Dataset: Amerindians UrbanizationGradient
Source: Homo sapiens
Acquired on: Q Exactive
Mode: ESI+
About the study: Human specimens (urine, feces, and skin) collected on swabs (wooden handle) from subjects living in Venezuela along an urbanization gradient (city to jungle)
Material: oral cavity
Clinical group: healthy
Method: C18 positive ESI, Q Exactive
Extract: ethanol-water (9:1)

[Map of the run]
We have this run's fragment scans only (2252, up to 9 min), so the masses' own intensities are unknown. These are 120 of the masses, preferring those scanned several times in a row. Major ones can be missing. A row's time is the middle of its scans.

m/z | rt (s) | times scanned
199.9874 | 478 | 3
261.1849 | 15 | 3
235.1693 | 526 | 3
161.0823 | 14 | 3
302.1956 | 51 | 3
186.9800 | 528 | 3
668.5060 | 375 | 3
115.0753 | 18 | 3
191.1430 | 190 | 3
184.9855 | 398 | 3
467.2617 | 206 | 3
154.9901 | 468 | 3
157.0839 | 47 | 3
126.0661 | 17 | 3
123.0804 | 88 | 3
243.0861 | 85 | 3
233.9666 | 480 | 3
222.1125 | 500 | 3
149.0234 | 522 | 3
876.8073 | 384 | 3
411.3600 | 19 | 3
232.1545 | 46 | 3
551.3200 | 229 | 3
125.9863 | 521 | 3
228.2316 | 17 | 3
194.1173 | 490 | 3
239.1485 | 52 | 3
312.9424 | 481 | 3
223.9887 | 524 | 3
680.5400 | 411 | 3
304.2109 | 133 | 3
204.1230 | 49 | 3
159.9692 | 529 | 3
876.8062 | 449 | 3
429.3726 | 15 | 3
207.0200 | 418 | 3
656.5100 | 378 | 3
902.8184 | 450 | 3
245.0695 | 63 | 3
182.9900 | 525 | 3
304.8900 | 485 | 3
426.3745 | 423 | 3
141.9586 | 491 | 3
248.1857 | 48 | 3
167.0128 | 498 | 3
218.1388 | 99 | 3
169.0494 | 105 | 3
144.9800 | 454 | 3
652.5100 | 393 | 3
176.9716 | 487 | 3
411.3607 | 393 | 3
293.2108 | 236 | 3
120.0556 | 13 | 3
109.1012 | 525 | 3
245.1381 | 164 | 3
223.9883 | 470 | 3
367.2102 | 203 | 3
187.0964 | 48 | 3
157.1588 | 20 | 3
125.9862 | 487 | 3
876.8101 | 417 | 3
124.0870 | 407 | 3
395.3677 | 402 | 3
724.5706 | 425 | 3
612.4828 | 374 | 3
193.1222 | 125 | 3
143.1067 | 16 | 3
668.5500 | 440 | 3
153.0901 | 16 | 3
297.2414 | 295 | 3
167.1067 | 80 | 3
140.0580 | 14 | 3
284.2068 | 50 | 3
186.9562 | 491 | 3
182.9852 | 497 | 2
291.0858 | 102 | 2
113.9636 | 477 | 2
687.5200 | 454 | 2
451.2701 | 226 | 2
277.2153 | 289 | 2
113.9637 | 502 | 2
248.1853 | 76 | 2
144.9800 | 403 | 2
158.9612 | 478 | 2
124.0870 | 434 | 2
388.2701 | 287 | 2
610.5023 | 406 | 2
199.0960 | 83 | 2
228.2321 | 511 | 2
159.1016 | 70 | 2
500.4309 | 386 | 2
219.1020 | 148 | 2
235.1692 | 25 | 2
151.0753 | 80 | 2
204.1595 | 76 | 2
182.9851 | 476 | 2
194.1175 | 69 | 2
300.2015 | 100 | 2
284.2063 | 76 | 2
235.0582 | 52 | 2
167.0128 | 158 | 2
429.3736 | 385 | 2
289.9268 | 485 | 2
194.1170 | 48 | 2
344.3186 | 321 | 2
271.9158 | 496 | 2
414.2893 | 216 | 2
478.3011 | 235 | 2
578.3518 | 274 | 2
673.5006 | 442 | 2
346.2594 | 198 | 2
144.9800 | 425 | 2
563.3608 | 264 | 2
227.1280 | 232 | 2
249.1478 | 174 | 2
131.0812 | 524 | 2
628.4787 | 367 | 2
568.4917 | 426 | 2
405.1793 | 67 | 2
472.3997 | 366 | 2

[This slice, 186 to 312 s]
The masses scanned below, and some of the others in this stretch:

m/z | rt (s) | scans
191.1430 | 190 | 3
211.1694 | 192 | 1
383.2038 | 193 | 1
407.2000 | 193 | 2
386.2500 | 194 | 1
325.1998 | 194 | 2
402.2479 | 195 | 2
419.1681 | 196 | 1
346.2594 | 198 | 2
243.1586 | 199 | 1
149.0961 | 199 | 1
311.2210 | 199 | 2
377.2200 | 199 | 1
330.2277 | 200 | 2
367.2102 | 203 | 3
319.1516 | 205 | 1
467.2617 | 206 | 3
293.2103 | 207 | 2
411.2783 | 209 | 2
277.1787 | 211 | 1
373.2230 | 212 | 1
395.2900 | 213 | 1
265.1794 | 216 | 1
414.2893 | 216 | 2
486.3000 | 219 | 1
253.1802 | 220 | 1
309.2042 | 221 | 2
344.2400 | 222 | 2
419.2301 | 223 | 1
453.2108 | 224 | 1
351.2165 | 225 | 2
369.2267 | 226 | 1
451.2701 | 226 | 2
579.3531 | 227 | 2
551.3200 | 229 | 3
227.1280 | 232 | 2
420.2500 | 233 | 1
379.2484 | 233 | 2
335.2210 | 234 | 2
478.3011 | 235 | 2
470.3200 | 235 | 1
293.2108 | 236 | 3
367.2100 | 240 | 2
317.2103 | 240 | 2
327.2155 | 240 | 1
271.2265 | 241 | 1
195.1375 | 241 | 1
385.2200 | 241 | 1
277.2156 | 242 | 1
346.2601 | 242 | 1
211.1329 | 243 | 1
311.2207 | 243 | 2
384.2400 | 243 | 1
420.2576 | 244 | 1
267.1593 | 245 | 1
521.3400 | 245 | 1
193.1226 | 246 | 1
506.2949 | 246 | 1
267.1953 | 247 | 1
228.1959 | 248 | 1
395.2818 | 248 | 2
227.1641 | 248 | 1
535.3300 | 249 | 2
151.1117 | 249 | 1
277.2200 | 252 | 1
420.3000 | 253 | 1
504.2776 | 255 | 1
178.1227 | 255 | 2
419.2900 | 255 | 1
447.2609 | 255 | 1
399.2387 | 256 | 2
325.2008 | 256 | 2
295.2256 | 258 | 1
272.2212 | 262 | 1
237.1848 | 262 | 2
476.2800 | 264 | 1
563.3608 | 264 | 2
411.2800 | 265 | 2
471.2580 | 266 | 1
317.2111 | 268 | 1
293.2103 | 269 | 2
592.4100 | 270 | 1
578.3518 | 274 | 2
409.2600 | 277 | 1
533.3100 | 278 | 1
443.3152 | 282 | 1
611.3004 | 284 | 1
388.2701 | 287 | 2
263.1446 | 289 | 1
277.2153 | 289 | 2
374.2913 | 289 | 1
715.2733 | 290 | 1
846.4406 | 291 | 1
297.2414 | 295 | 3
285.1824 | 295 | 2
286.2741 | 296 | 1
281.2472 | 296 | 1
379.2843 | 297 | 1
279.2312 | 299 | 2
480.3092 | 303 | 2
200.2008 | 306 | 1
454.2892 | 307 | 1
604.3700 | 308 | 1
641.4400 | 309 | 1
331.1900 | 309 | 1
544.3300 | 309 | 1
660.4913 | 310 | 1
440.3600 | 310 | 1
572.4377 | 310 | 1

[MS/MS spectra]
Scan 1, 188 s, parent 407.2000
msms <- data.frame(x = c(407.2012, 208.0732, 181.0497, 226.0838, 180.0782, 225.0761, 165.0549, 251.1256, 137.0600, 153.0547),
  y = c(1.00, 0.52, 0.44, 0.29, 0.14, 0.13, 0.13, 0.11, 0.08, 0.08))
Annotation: Not annotated.

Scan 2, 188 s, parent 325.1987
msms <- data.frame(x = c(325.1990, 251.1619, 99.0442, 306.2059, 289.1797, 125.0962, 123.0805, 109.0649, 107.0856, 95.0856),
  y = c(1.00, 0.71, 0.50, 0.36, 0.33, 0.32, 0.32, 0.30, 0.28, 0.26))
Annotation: Tentative composition C18H29O5+. This scan alone may not settle the call. Estimated probability 0.82.
Assigned peaks: 325.1990: precursor | 289.1797: C18H25O3+ (loss of 2 H2O) | 109.0649: C7H9O+ | 107.0856: C8H11+ | 99.0442: C5H7O2+ | 95.0856: C7H11+

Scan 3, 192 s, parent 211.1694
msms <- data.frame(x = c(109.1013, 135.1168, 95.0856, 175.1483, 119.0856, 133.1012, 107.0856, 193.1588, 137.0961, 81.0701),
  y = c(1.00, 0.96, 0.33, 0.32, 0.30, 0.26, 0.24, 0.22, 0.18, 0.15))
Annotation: C13H23O2+; most likely C13H22O2 as [M+H]+. No structure assigned. Estimated probability 0.83.
Assigned peaks: 193.1588: C13H21O+ (loss of H2O) | 175.1483: C13H19+ (loss of 2 H2O) | 137.0961: C9H13O+ (loss of C4H10O) | 109.1013: C8H13+ (loss of C5H10O2) | 107.0856: C8H11+ (loss of C5H12O2) | 95.0856: C7H11+ (loss of C6H12O2) | 81.0701: C6H9+ (loss of C7H14O2)

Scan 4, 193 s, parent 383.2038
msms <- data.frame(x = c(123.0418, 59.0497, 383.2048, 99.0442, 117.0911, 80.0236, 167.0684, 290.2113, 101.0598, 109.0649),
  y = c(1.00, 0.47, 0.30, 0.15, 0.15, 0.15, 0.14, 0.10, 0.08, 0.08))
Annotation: C18H32NaO7+; most likely C18H32O7 as [M+Na]+. No structure assigned. This ion alone may not settle the call. Estimated probability 0.81.
Assigned peaks: 383.2048: precursor | 167.0684: C7H12NaO3+ | 123.0418: C5H8NaO2+ | 117.0911: C6H13O2+ | 109.0649: C7H9O+ | 101.0598: C5H9O2+ | 99.0442: C5H7O2+ | 59.0497: C3H7O+

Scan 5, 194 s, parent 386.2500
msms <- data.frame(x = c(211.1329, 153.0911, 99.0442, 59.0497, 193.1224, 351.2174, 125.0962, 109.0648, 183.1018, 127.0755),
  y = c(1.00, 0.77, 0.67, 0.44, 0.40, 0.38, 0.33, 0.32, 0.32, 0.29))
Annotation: Tentative composition C18H37NNaO6+. This ion alone may not settle the call. Estimated probability 0.59.
Assigned peaks: 211.1329: C12H19O3+ | 193.1224: C12H17O2+ | 183.1018: C10H15O3+ | 153.0911: C9H13O2+ | 127.0755: C7H11O2+ | 109.0648: C7H9O+ | 99.0442: C5H7O2+ | 59.0497: C3H7O+

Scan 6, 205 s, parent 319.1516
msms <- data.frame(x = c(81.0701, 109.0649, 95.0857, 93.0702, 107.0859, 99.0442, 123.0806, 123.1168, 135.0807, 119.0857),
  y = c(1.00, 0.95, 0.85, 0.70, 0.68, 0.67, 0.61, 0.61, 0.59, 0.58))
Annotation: Tentative composition C16H24NaO5+. Estimated probability 0.59.
Assigned peaks: 123.1168: C9H15+ (loss of C7H9NaO5) | 119.0857: C9H11+ | 109.0649: C7H9O+ | 107.0859: C8H11+ | 99.0442: C5H7O2+ | 95.0857: C7H11+ | 93.0702: C7H9+ | 81.0701: C6H9+

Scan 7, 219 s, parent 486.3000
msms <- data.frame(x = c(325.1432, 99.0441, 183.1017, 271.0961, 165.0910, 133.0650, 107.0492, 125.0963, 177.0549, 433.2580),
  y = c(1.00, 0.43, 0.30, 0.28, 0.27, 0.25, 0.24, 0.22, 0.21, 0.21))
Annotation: Unknown.

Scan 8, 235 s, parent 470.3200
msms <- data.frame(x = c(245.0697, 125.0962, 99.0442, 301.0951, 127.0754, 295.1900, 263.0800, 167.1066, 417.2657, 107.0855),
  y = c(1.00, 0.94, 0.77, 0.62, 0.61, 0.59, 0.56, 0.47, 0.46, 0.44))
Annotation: Small ions: 107.0855 C8H11+.

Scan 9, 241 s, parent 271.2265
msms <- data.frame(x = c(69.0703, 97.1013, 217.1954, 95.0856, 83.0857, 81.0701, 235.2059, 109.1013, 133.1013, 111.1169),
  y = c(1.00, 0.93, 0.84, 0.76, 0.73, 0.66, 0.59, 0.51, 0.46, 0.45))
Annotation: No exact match. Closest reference: 16-hydroxypalmitic acid, O=C(O)CCCCCCCCCCCCCCCO ([M+H]+ 273.2424), shifted by -2.0157 (-H2). That gives C16H30O3 ([M+H]+). Most simply two fewer hydrogens (one more ring or double bond), position undetermined. The formula is firmer than the structure.
Assigned peaks: 235.2059: C16H27O+ (loss of 2 H2O) | 217.1954: C16H25+ (loss of 3 H2O) | 111.1169: C8H15+ (loss of C8H16O3) | 109.1013: C8H13+ (loss of C8H18O3) | 97.1013: C7H13+ (loss of C9H18O3) | 95.0856: C7H11+ (loss of C9H20O3) | 83.0857: C6H11+ (loss of C10H20O3) | 81.0701: C6H9+ (loss of C10H22O3) | 69.0703: C5H9+

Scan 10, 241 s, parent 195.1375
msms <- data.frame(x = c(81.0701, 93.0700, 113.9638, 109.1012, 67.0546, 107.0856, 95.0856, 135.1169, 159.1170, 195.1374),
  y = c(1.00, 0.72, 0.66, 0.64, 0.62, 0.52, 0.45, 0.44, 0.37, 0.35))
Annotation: The ion is C12H19O2+. Estimated probability 1.00.
Assigned peaks: 195.1374: precursor | 159.1170: C12H15+ (loss of 2 H2O) | 109.1012: C8H13+ (loss of C4H6O2) | 107.0856: C8H11+ (loss of C4H8O2) | 95.0856: C7H11+ (loss of C5H8O2) | 93.0700: C7H9+ (loss of C5H10O2) | 81.0701: C6H9+ (loss of C6H10O2) | 67.0546: C5H7+ (loss of C7H12O2)

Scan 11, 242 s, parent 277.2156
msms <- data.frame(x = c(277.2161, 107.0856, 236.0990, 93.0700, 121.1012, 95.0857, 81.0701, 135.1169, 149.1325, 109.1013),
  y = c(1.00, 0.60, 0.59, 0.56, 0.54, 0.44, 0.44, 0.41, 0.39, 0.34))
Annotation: The ion is C18H29O2+. Estimated probability 1.00.
Assigned peaks: 277.2161: precursor | 149.1325: C11H17+ (loss of C7H12O2) | 109.1013: C8H13+ (loss of C10H16O2) | 107.0856: C8H11+ (loss of C10H18O2) | 95.0857: C7H11+ (loss of C11H18O2) | 93.0700: C7H9+ (loss of C11H20O2) | 81.0701: C6H9+ (loss of C12H20O2)

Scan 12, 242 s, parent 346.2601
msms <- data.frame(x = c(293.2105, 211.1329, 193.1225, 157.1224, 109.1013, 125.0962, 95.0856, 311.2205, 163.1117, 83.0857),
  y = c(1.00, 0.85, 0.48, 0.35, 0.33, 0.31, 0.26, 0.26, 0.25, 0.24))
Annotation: C18H36NO5+; most likely C18H32O5 as [M+NH4]+. No structure assigned. Estimated probability 0.99.
Assigned peaks: 311.2205: C18H31O4+ (loss of H2O + NH3) | 293.2105: C18H29O3+ (loss of 2 H2O + NH3) | 163.1117: C11H15O+ | 157.1224: C9H17O2+ (loss of C9H19NO3) | 109.1013: C8H13+ | 95.0856: C7H11+ | 83.0857: C6H11+

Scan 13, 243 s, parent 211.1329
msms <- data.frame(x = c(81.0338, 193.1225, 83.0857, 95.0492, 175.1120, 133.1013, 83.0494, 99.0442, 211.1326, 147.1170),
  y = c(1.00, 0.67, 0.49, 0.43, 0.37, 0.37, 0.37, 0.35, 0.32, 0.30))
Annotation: The ion is C12H19O3+. Estimated probability 1.00.
Assigned peaks: 211.1326: precursor | 193.1225: C12H17O2+ (loss of H2O) | 175.1120: C12H15O+ (loss of 2 H2O) | 147.1170: C11H15+ (loss of CH2O2 + H2O) | 99.0442: C5H7O2+ (loss of C7H12O) | 95.0492: C6H7O+ (loss of C6H12O2) | 83.0857: C6H11+ (loss of C6H8O3) | 83.0494: C5H7O+ (loss of C7H12O2) | 81.0338: C5H5O+ (loss of C7H14O2)

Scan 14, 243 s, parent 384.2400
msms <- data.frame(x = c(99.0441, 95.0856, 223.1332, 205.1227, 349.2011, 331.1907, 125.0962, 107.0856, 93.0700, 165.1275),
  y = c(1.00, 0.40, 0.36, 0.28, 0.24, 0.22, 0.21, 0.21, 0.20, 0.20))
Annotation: C20H34NO6+; most likely C20H30O6 as [M+NH4]+. No structure assigned. Estimated probability 0.93.
Assigned peaks: 349.2011: C20H29O5+ (loss of H2O + NH3) | 331.1907: C20H27O4+ (loss of 2 H2O + NH3) | 223.1332: C13H19O3+ (loss of C7H15NO3) | 205.1227: C13H17O2+ (loss of C7H17NO4) | 165.1275: C11H17O+ | 107.0856: C8H11+ | 99.0441: C5H7O2+ | 95.0856: C7H11+ | 93.0700: C7H9+

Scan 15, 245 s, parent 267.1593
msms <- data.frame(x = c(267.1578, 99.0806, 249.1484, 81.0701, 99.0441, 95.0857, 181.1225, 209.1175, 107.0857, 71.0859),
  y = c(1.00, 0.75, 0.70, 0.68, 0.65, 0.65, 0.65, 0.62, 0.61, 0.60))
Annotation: The ion is C15H23O4+. Estimated probability 1.00.
Assigned peaks: 267.1578: precursor | 249.1484: C15H21O3+ (loss of H2O) | 209.1175: C12H17O3+ (loss of C3H6O) | 181.1225: C11H17O2+ (loss of C4H6O2) | 107.0857: C8H11+ (loss of C7H12O4) | 99.0806: C6H11O+ (loss of C9H12O3) | 99.0441: C5H7O2+ (loss of C10H16O2) | 95.0857: C7H11+ (loss of C8H12O4) | 81.0701: C6H9+ (loss of C9H14O4) | 71.0859: C5H11+ (loss of C10H12O4)

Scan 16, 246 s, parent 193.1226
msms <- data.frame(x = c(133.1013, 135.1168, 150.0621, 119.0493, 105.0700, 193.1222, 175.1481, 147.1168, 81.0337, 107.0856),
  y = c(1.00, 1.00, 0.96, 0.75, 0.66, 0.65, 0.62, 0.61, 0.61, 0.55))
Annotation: The ion is C12H17O2+. Estimated probability 1.00.
Structure candidates for C12H18O3 [M+H-H2O]+, most likely first: Jasmonic acid, CCC=CCC1C(=O)CCC1CC(=O)O 10% | other 90%
Assigned peaks: 193.1222: precursor | 147.1168: C11H15+ (loss of CH2O2) | 119.0493: C8H7O+ (loss of C4H10O) | 107.0856: C8H11+ (loss of C4H6O2) | 105.0700: C8H9+ (loss of C4H8O2) | 81.0337: C5H5O+ (loss of C7H12O)

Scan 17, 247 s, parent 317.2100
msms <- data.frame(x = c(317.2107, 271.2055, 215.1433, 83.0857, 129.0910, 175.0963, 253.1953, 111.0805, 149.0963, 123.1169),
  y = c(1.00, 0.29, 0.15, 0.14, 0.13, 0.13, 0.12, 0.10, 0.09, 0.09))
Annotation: Tentative composition C20H29O3+. Estimated probability 0.80.
Assigned peaks: 317.2107: precursor | 271.2055: C19H27O+ (loss of CH2O2) | 253.1953: C19H25+ (loss of CH2O2 + H2O) | 215.1433: C15H19O+ (loss of C5H10O2) | 129.0910: C7H13O2+ (loss of C13H16O) | 123.1169: C9H15+ (loss of C11H14O3) | 111.0805: C7H11O+ | 83.0857: C6H11+

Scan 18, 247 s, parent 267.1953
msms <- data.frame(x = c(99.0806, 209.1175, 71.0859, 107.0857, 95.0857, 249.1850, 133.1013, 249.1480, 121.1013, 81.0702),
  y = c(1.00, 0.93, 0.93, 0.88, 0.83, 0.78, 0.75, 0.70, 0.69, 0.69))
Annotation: The ion is C16H27O3+. Estimated probability 1.00.
Assigned peaks: 249.1850: C16H25O2+ (loss of H2O) | 209.1175: C12H17O3+ (loss of C4H10) | 107.0857: C8H11+ (loss of C8H16O3) | 99.0806: C6H11O+ (loss of C10H16O2) | 95.0857: C7H11+ (loss of C9H16O3) | 81.0702: C6H9+ (loss of C10H18O3) | 71.0859: C5H11+ (loss of C11H16O3)

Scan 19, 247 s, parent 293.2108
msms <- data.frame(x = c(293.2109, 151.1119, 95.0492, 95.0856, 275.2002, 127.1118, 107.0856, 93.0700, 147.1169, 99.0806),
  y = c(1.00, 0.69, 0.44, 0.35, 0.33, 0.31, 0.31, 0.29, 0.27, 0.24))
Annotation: Elutes with scan 9, and the two masses fit one molecule, C16H30O3, as [M+H]+ there and [M+Na]+ here. Going by this scan only: The ion is C18H29O3+. Estimated probability 1.00.
Assigned peaks: 293.2109: precursor | 275.2002: C18H27O2+ (loss of H2O) | 151.1119: C10H15O+ (loss of C8H14O2) | 147.1169: C11H15+ (loss of C7H14O3) | 127.1118: C8H15O+ (loss of C10H14O2) | 107.0856: C8H11+ (loss of C10H18O3) | 99.0806: C6H11O+ (loss of C12H18O2) | 95.0856: C7H11+ (loss of C11H18O3) | 95.0492: C6H7O+ (loss of C12H22O2) | 93.0700: C7H9+

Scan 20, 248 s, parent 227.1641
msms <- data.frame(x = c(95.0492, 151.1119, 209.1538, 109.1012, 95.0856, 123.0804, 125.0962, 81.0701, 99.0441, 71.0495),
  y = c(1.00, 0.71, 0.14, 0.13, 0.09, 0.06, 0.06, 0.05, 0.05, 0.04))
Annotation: C13H23O3+; most likely C13H22O3 as [M+H]+. No structure assigned. Estimated probability 0.93.
Structure candidates for C13H22O3 [M+H]+, most likely first: tridecane-2,5,8-trione, CCCCCC(=O)CCC(=O)CCC(C)=O 10% | other 90%
Assigned peaks: 209.1538: C13H21O2+ (loss of H2O) | 151.1119: C10H15O+ (loss of C3H8O2) | 109.1012: C8H13+ (loss of C5H10O3) | 99.0441: C5H7O2+ (loss of C8H16O) | 95.0856: C7H11+ (loss of C6H12O3) | 95.0492: C6H7O+ (loss of C7H16O2) | 81.0701: C6H9+ (loss of C7H14O3) | 71.0495: C4H7O+ (loss of C9H16O2)

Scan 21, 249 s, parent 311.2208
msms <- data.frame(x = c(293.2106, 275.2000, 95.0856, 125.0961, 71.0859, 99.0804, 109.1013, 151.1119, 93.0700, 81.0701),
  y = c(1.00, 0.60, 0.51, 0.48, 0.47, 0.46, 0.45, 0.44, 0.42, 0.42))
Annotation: Comes out with scan 12, and the two masses fit one molecule, C18H32O5, as [M+NH4]+ there and [M+H-H2O]+ here. The ion is then C18H31O4+.
Assigned peaks: 293.2106: C18H29O3+ (loss of H2O) | 275.2000: C18H27O2+ (loss of 2 H2O) | 151.1119: C10H15O+ (loss of C8H16O3) | 109.1013: C8H13+ | 99.0804: C6H11O+ | 95.0856: C7H11+ | 93.0700: C7H9+ | 81.0701: C6H9+ | 71.0859: C5H11+

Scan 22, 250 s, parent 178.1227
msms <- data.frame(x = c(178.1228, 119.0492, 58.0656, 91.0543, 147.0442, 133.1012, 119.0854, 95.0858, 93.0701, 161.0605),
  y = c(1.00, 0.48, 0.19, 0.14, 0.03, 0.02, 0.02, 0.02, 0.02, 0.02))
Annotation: The ion is C11H16NO+. Estimated probability 1.00.
Structure candidates for C11H16NO [M]+, most likely first: (2-formylphenyl)methyl-trimethylazanium, C[N+](C)(C)Cc1ccccc1C=O 16% | trimethyl(phenacyl)azanium, C[N+](C)(C)CC(=O)c1ccccc1 9% | (3-formylphenyl)methyl-trimethylazanium, C[N+](C)(C)Cc1cccc(C=O)c1 6% | other 69%
Assigned peaks: 178.1228: precursor | 119.0492: C8H7O+ (loss of C3H9N) | 91.0543: C7H7+ (loss of C4H9NO) | 58.0656: C3H8N+ (loss of C8H8O)

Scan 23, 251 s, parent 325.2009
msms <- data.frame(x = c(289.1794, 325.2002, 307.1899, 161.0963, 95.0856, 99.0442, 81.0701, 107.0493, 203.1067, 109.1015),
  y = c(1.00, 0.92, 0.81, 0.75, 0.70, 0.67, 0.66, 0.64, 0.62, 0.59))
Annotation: The ion is C18H29O5+. Estimated probability 0.96.
Assigned peaks: 325.2002: precursor | 307.1899: C18H27O4+ (loss of H2O) | 289.1794: C18H25O3+ (loss of 2 H2O) | 161.0963: C11H13O+ (loss of C7H16O4) | 109.1015: C8H13+ | 107.0493: C7H7O+ | 99.0442: C5H7O2+ | 95.0856: C7H11+ | 81.0701: C6H9+

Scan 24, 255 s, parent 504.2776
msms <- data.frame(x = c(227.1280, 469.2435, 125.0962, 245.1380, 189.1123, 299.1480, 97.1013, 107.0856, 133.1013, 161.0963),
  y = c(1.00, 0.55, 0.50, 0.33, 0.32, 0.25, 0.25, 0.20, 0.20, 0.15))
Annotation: Small ions: 107.0856 C8H11+, 97.1013 C7H13+. Tentative formulas, best first: C28H42NO5S+ 0.30; C24H42NO10+ 0.09.

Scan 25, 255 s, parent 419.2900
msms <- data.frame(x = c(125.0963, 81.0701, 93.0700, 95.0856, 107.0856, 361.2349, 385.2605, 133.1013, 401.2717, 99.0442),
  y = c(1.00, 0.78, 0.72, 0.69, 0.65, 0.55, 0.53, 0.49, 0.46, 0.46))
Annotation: Tentative composition C24H39N2O4+. This scan alone may not settle the call. Estimated probability 0.76.
Assigned peaks: 385.2605: C24H35NO3+• | 107.0856: C8H11+ | 99.0442: C5H7O2+ | 95.0856: C7H11+ | 93.0700: C7H9+ | 81.0701: C6H9+

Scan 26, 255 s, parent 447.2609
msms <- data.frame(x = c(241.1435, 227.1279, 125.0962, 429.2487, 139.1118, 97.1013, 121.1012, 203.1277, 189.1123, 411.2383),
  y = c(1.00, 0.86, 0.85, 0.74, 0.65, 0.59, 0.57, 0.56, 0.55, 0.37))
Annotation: Tentative composition C22H39O9+.
Assigned peaks: 429.2487: C22H37O8+ (loss of H2O) | 411.2383: C22H35O7+ (loss of 2 H2O) | 241.1435: C13H21O4+ | 227.1279: C12H19O4+ | 203.1277: C10H19O4+ | 189.1123: C9H17O4+ | 139.1118: C9H15O+ | 97.1013: C7H13+

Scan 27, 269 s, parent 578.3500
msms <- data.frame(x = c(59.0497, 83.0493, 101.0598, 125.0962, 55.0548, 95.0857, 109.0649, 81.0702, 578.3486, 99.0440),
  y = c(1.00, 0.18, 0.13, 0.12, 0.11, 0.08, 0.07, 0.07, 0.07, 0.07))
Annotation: Tentative composition C28H52NO11+. Estimated probability 0.51.
Assigned peaks: 578.3486: precursor | 109.0649: C7H9O+ | 101.0598: C5H9O2+ | 99.0440: C5H7O2+ | 95.0857: C7H11+ | 83.0493: C5H7O+ | 81.0702: C6H9+ | 59.0497: C3H7O+ | 55.0548: C4H7+

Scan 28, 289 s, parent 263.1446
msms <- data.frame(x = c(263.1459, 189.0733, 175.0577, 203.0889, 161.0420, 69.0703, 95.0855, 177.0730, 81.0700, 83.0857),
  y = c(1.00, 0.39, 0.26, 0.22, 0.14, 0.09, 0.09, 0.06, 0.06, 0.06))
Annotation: C16H23OS+; most likely C16H22OS as [M+H]+. No structure assigned. Estimated probability 0.78.
Structure candidates for C16H22OS [M+H]+, most likely first: CC1(C)CCCC2(C)c3ccccc3S(=O)CC12 (in silico) 11% | other 89%
Assigned peaks: 263.1459: precursor | 203.0889: C13H15S+ (loss of C3H8O) | 189.0733: C12H13S+ (loss of C4H10O) | 177.0730: C11H13S+ (loss of C5H10O) | 175.0577: C11H11S+ (loss of C5H12O) | 161.0420: C10H9S+ (loss of C6H14O) | 95.0855: C7H11+ (loss of C9H12OS) | 83.0857: C6H11+ (loss of C10H12OS) | 81.0700: C6H9+ (loss of C10H14OS) | 69.0703: C5H9+ (loss of C11H14OS)

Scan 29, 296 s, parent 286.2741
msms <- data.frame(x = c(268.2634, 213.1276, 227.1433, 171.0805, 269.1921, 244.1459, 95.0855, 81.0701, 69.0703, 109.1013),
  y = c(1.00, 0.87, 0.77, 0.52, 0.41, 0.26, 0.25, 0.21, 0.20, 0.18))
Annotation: C17H36NO2+; most likely C17H35NO2 as [M+H]+. No structure assigned. Some main peaks are unassigned, so the spectrum may be mixed.

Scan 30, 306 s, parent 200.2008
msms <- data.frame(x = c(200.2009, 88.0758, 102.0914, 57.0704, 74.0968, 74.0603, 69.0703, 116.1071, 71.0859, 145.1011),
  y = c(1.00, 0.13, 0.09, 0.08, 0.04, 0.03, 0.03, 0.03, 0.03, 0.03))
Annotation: [M+H]+ of C12H25NO; probably Dodecanamide, CCCCCCCCCCCC(N)=O or a near isomer. Estimated probability 0.73. Class: Fatty Acyls.
Assigned peaks: 200.2009: precursor | 116.1071: C6H14NO+ (loss of C6H12) | 102.0914: C5H12NO+ (loss of C7H14) | 88.0758: C4H10NO+ (loss of C8H16) | 74.0968: C4H12N+ (loss of C8H14O) | 74.0603: C3H8NO+ (loss of C9H18) | 71.0859: C5H11+ (loss of C7H15NO) | 69.0703: C5H9+ (loss of C7H17NO) | 57.0704: C4H9+ (loss of C8H17NO)

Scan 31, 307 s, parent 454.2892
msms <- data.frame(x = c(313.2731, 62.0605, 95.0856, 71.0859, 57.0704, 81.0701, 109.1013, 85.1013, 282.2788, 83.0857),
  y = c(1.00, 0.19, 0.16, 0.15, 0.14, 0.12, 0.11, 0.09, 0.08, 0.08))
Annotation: A weak lead: LPE 16:0, C21H44NO7P, [M+H]+. Estimated probability 0.64.
Assigned peaks: 313.2731: C19H37O3+ (loss of C2H8NO4P) | 282.2788: C18H36NO+ (loss of C3H9O6P) | 109.1013: C8H13+ | 95.0856: C7H11+ | 85.1013: C6H13+ | 83.0857: C6H11+ | 81.0701: C6H9+ | 71.0859: C5H11+ | 62.0605: C2H8NO+ | 57.0704: C4H9+

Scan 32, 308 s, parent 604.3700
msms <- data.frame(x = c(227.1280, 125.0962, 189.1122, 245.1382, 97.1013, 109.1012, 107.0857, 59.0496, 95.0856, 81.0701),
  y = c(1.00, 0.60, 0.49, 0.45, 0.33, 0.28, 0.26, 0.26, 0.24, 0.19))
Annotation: Tentative composition C30H54NO11+.
Assigned peaks: 245.1382: C12H21O5+ | 227.1280: C12H19O4+ | 189.1122: C9H17O4+ | 109.1012: C8H13+ | 107.0857: C8H11+ | 97.1013: C7H13+ | 95.0856: C7H11+ | 81.0701: C6H9+ | 59.0496: C3H7O+

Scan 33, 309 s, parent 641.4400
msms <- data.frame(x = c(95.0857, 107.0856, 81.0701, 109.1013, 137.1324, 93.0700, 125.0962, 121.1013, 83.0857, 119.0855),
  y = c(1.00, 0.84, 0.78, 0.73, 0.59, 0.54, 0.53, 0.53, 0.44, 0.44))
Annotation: Tentative composition C39H61O7+. This ion alone may not settle the call. Estimated probability 0.90.
Assigned peaks: 137.1324: C10H17+ | 119.0855: C9H11+ | 109.1013: C8H13+ | 107.0856: C8H11+ | 95.0857: C7H11+ | 93.0700: C7H9+ | 83.0857: C6H11+ | 81.0701: C6H9+

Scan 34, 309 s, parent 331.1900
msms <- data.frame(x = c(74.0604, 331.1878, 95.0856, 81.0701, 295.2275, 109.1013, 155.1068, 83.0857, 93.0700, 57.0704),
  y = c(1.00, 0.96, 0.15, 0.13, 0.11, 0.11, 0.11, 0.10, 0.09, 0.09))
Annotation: C18H28NaO4+; most likely C18H28O4 as [M+Na]+. No structure assigned.

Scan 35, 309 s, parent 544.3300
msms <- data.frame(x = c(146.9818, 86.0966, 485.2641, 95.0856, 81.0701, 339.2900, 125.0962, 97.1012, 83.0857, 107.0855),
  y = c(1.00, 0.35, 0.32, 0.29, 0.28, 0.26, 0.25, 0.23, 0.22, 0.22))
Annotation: Small ions: 107.0855 C8H11+, 97.1012 C7H13+, 95.0856 C7H11+, 86.0966 C5H12N+, 83.0857 C6H11+, 81.0701 C6H9+.

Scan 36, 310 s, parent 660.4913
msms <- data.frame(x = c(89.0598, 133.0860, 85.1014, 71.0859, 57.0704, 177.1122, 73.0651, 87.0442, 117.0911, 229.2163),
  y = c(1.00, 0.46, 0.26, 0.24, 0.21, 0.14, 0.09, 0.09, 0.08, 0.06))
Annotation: Tentatively CCCCCCCCCCOCCOCCOCCOCCOCCOCCOCCOCCOCCOCCOCCO or a related isomer (C32H66O12, [M+NH4]+). Estimated probability 0.60. Class: Organooxygen compounds.
Assigned peaks: 229.2163: C14H29O2+ | 177.1122: C8H17O4+ | 117.0911: C6H13O2+ | 89.0598: C4H9O2+ | 87.0442: C4H7O2+ | 85.1014: C6H13+ | 73.0651: C4H9O+ | 71.0859: C5H11+ | 57.0704: C4H9+

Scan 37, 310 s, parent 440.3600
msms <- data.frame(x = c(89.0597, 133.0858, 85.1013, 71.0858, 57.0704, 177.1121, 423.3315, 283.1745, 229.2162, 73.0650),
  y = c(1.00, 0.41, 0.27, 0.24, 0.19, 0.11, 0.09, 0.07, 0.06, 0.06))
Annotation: Tentatively CCCCCCCCCCOCCOCCOCCOCCOCCOCCO or a related isomer (C22H46O7, [M+NH4]+). Estimated probability 0.64. Class: Organooxygen compounds.
Assigned peaks: 423.3315: C22H47O7+ (loss of NH3) | 283.1745: C12H27O7+ (loss of C10H23N) | 229.2162: C14H29O2+ | 177.1121: C8H17O4+ | 89.0597: C4H9O2+ | 85.1013: C6H13+ | 73.0650: C4H9O+ | 71.0858: C5H11+ | 57.0704: C4H9+

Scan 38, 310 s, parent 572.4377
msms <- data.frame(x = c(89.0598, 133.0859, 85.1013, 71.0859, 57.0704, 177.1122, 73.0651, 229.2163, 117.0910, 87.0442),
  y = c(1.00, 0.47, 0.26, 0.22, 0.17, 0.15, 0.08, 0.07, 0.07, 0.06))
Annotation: Tentatively CCCCCCCCCCOCCOCCOCCOCCOCCOCCOCCOCCOCCO or a related isomer (C28H58O10, [M+NH4]+). Estimated probability 0.54. Class: Organooxygen compounds.
Assigned peaks: 229.2163: C14H29O2+ | 177.1122: C8H17O4+ | 117.0910: C6H13O2+ | 89.0598: C4H9O2+ | 87.0442: C4H7O2+ | 85.1013: C6H13+ | 73.0651: C4H9O+ | 71.0859: C5H11+ | 57.0704: C4H9+

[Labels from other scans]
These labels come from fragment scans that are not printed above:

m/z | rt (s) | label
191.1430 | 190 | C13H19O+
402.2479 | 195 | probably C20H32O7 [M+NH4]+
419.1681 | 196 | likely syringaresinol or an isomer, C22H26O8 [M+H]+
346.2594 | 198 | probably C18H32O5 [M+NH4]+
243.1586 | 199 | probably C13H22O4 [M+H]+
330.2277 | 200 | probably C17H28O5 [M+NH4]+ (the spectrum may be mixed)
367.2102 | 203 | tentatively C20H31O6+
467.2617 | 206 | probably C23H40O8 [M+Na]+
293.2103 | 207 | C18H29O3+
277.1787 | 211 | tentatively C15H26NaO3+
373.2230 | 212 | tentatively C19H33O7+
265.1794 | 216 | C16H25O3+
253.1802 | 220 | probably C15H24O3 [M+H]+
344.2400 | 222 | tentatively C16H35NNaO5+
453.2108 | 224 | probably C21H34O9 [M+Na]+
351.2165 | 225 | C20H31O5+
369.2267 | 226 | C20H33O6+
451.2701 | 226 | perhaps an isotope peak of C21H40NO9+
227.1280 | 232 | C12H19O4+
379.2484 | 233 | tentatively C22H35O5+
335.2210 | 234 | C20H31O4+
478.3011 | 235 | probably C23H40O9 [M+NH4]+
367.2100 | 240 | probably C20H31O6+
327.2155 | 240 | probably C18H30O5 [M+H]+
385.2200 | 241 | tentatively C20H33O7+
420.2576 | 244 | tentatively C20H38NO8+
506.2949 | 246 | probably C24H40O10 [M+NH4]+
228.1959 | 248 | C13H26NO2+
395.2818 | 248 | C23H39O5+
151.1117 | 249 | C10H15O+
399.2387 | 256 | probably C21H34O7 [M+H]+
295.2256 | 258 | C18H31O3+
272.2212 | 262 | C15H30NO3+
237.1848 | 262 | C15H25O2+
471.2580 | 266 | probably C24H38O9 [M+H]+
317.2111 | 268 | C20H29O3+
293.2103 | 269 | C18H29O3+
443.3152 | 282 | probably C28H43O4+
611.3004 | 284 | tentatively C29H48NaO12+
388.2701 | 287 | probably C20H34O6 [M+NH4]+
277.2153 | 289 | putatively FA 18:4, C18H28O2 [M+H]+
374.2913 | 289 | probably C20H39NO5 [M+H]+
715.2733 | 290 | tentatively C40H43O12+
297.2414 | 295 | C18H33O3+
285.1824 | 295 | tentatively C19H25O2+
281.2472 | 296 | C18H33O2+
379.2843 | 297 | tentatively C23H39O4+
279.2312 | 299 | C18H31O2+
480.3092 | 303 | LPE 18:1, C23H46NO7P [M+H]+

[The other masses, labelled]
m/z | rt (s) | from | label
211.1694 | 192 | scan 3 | probably C13H22O2 [M+H]+
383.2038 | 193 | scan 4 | probably C18H32O7 [M+Na]+
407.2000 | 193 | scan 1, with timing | probably [M+Na]+ of the molecule that gives 402.2479 (C20H32O7)
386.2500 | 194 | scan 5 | tentatively C18H37NNaO6+
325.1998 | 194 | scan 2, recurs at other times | tentatively C18H29O5+ (perhaps background, or a peak's tail)
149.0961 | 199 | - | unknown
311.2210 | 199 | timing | probably [M+H-H2O]+ of the molecule that gives 346.2594 (C18H32O5)
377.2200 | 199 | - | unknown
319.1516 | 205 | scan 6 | tentatively C16H24NaO5+
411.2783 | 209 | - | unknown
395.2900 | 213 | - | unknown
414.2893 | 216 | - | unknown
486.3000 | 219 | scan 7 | unknown
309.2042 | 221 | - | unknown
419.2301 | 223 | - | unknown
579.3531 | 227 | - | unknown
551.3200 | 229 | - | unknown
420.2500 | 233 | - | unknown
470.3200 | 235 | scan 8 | unknown
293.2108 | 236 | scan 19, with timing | C18H29O3+, though it may just be [M+Na]+ of the molecule that gives 271.2265 (C16H30O3)
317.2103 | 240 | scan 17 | tentatively C20H29O3+
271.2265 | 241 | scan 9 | probably C16H30O3 [M+H]+
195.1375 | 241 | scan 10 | C12H19O2+
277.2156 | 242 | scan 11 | C18H29O2+
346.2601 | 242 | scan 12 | probably C18H32O5 [M+NH4]+
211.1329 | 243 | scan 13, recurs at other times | C12H19O3+ (perhaps background, or a peak's tail)
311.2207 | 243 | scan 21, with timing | probably [M+H-H2O]+ of the molecule that gives 346.2601 (C18H32O5)
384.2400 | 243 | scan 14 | probably C20H30O6 [M+NH4]+
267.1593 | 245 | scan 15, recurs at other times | C15H23O4+ (perhaps background, or a peak's tail)
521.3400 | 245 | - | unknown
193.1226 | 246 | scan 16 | C12H17O2+
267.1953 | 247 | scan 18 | C16H27O3+
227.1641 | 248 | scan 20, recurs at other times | probably C13H22O3 [M+H]+ (perhaps background, or a peak's tail)
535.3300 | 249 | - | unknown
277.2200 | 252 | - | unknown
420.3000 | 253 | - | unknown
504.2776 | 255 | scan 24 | unknown
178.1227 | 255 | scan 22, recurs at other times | C11H16NO+ (perhaps background, or a peak's tail)
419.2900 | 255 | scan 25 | tentatively C24H39N2O4+
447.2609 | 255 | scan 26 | tentatively C22H39O9+
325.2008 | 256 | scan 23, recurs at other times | C18H29O5+ (perhaps background, or a peak's tail)
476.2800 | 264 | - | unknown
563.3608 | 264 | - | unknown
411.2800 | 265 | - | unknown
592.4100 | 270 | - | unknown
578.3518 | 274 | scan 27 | tentatively C28H52NO11+
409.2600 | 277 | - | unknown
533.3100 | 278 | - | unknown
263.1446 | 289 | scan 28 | probably C16H22OS [M+H]+
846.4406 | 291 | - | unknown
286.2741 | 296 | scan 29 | probably C17H35NO2 [M+H]+ (the spectrum may be mixed)
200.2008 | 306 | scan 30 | likely Dodecanamide or an isomer, C12H25NO [M+H]+, usually a lab contaminant
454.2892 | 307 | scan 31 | tentatively LPE 16:0, C21H44NO7P [M+H]+
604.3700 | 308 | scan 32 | tentatively C30H54NO11+
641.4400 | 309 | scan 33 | tentatively C39H61O7+
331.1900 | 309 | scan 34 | probably C18H28O4 [M+Na]+
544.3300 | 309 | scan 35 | unknown
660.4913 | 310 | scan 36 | tentatively CCCCCCCCCCOCCOCCOCCOCCOCCOCCOCCOCCOCCOCCOCCO or an isomer, C32H66O12 [M+NH4]+, usually a lab contaminant
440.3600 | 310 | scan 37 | tentatively CCCCCCCCCCOCCOCCOCCOCCOCCOCCO or an isomer, C22H46O7 [M+NH4]+, usually a lab contaminant
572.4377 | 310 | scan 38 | tentatively CCCCCCCCCCOCCOCCOCCOCCOCCOCCOCCOCCOCCO or an isomer, C28H58O10 [M+NH4]+, usually a lab contaminant

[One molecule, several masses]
- At 195 s, 2 masses probably come from one molecule, C20H32O7: 402.2479 [M+NH4]+ and 407.2000 [M+Na]+.
- At 198 s, 2 masses probably come from one molecule, C18H32O5: 346.2594 [M+NH4]+ and 311.2210 [M+H-H2O]+.
- At 242 s, 2 masses probably come from one molecule, C18H32O5: 346.2601 [M+NH4]+ and 311.2207 [M+H-H2O]+.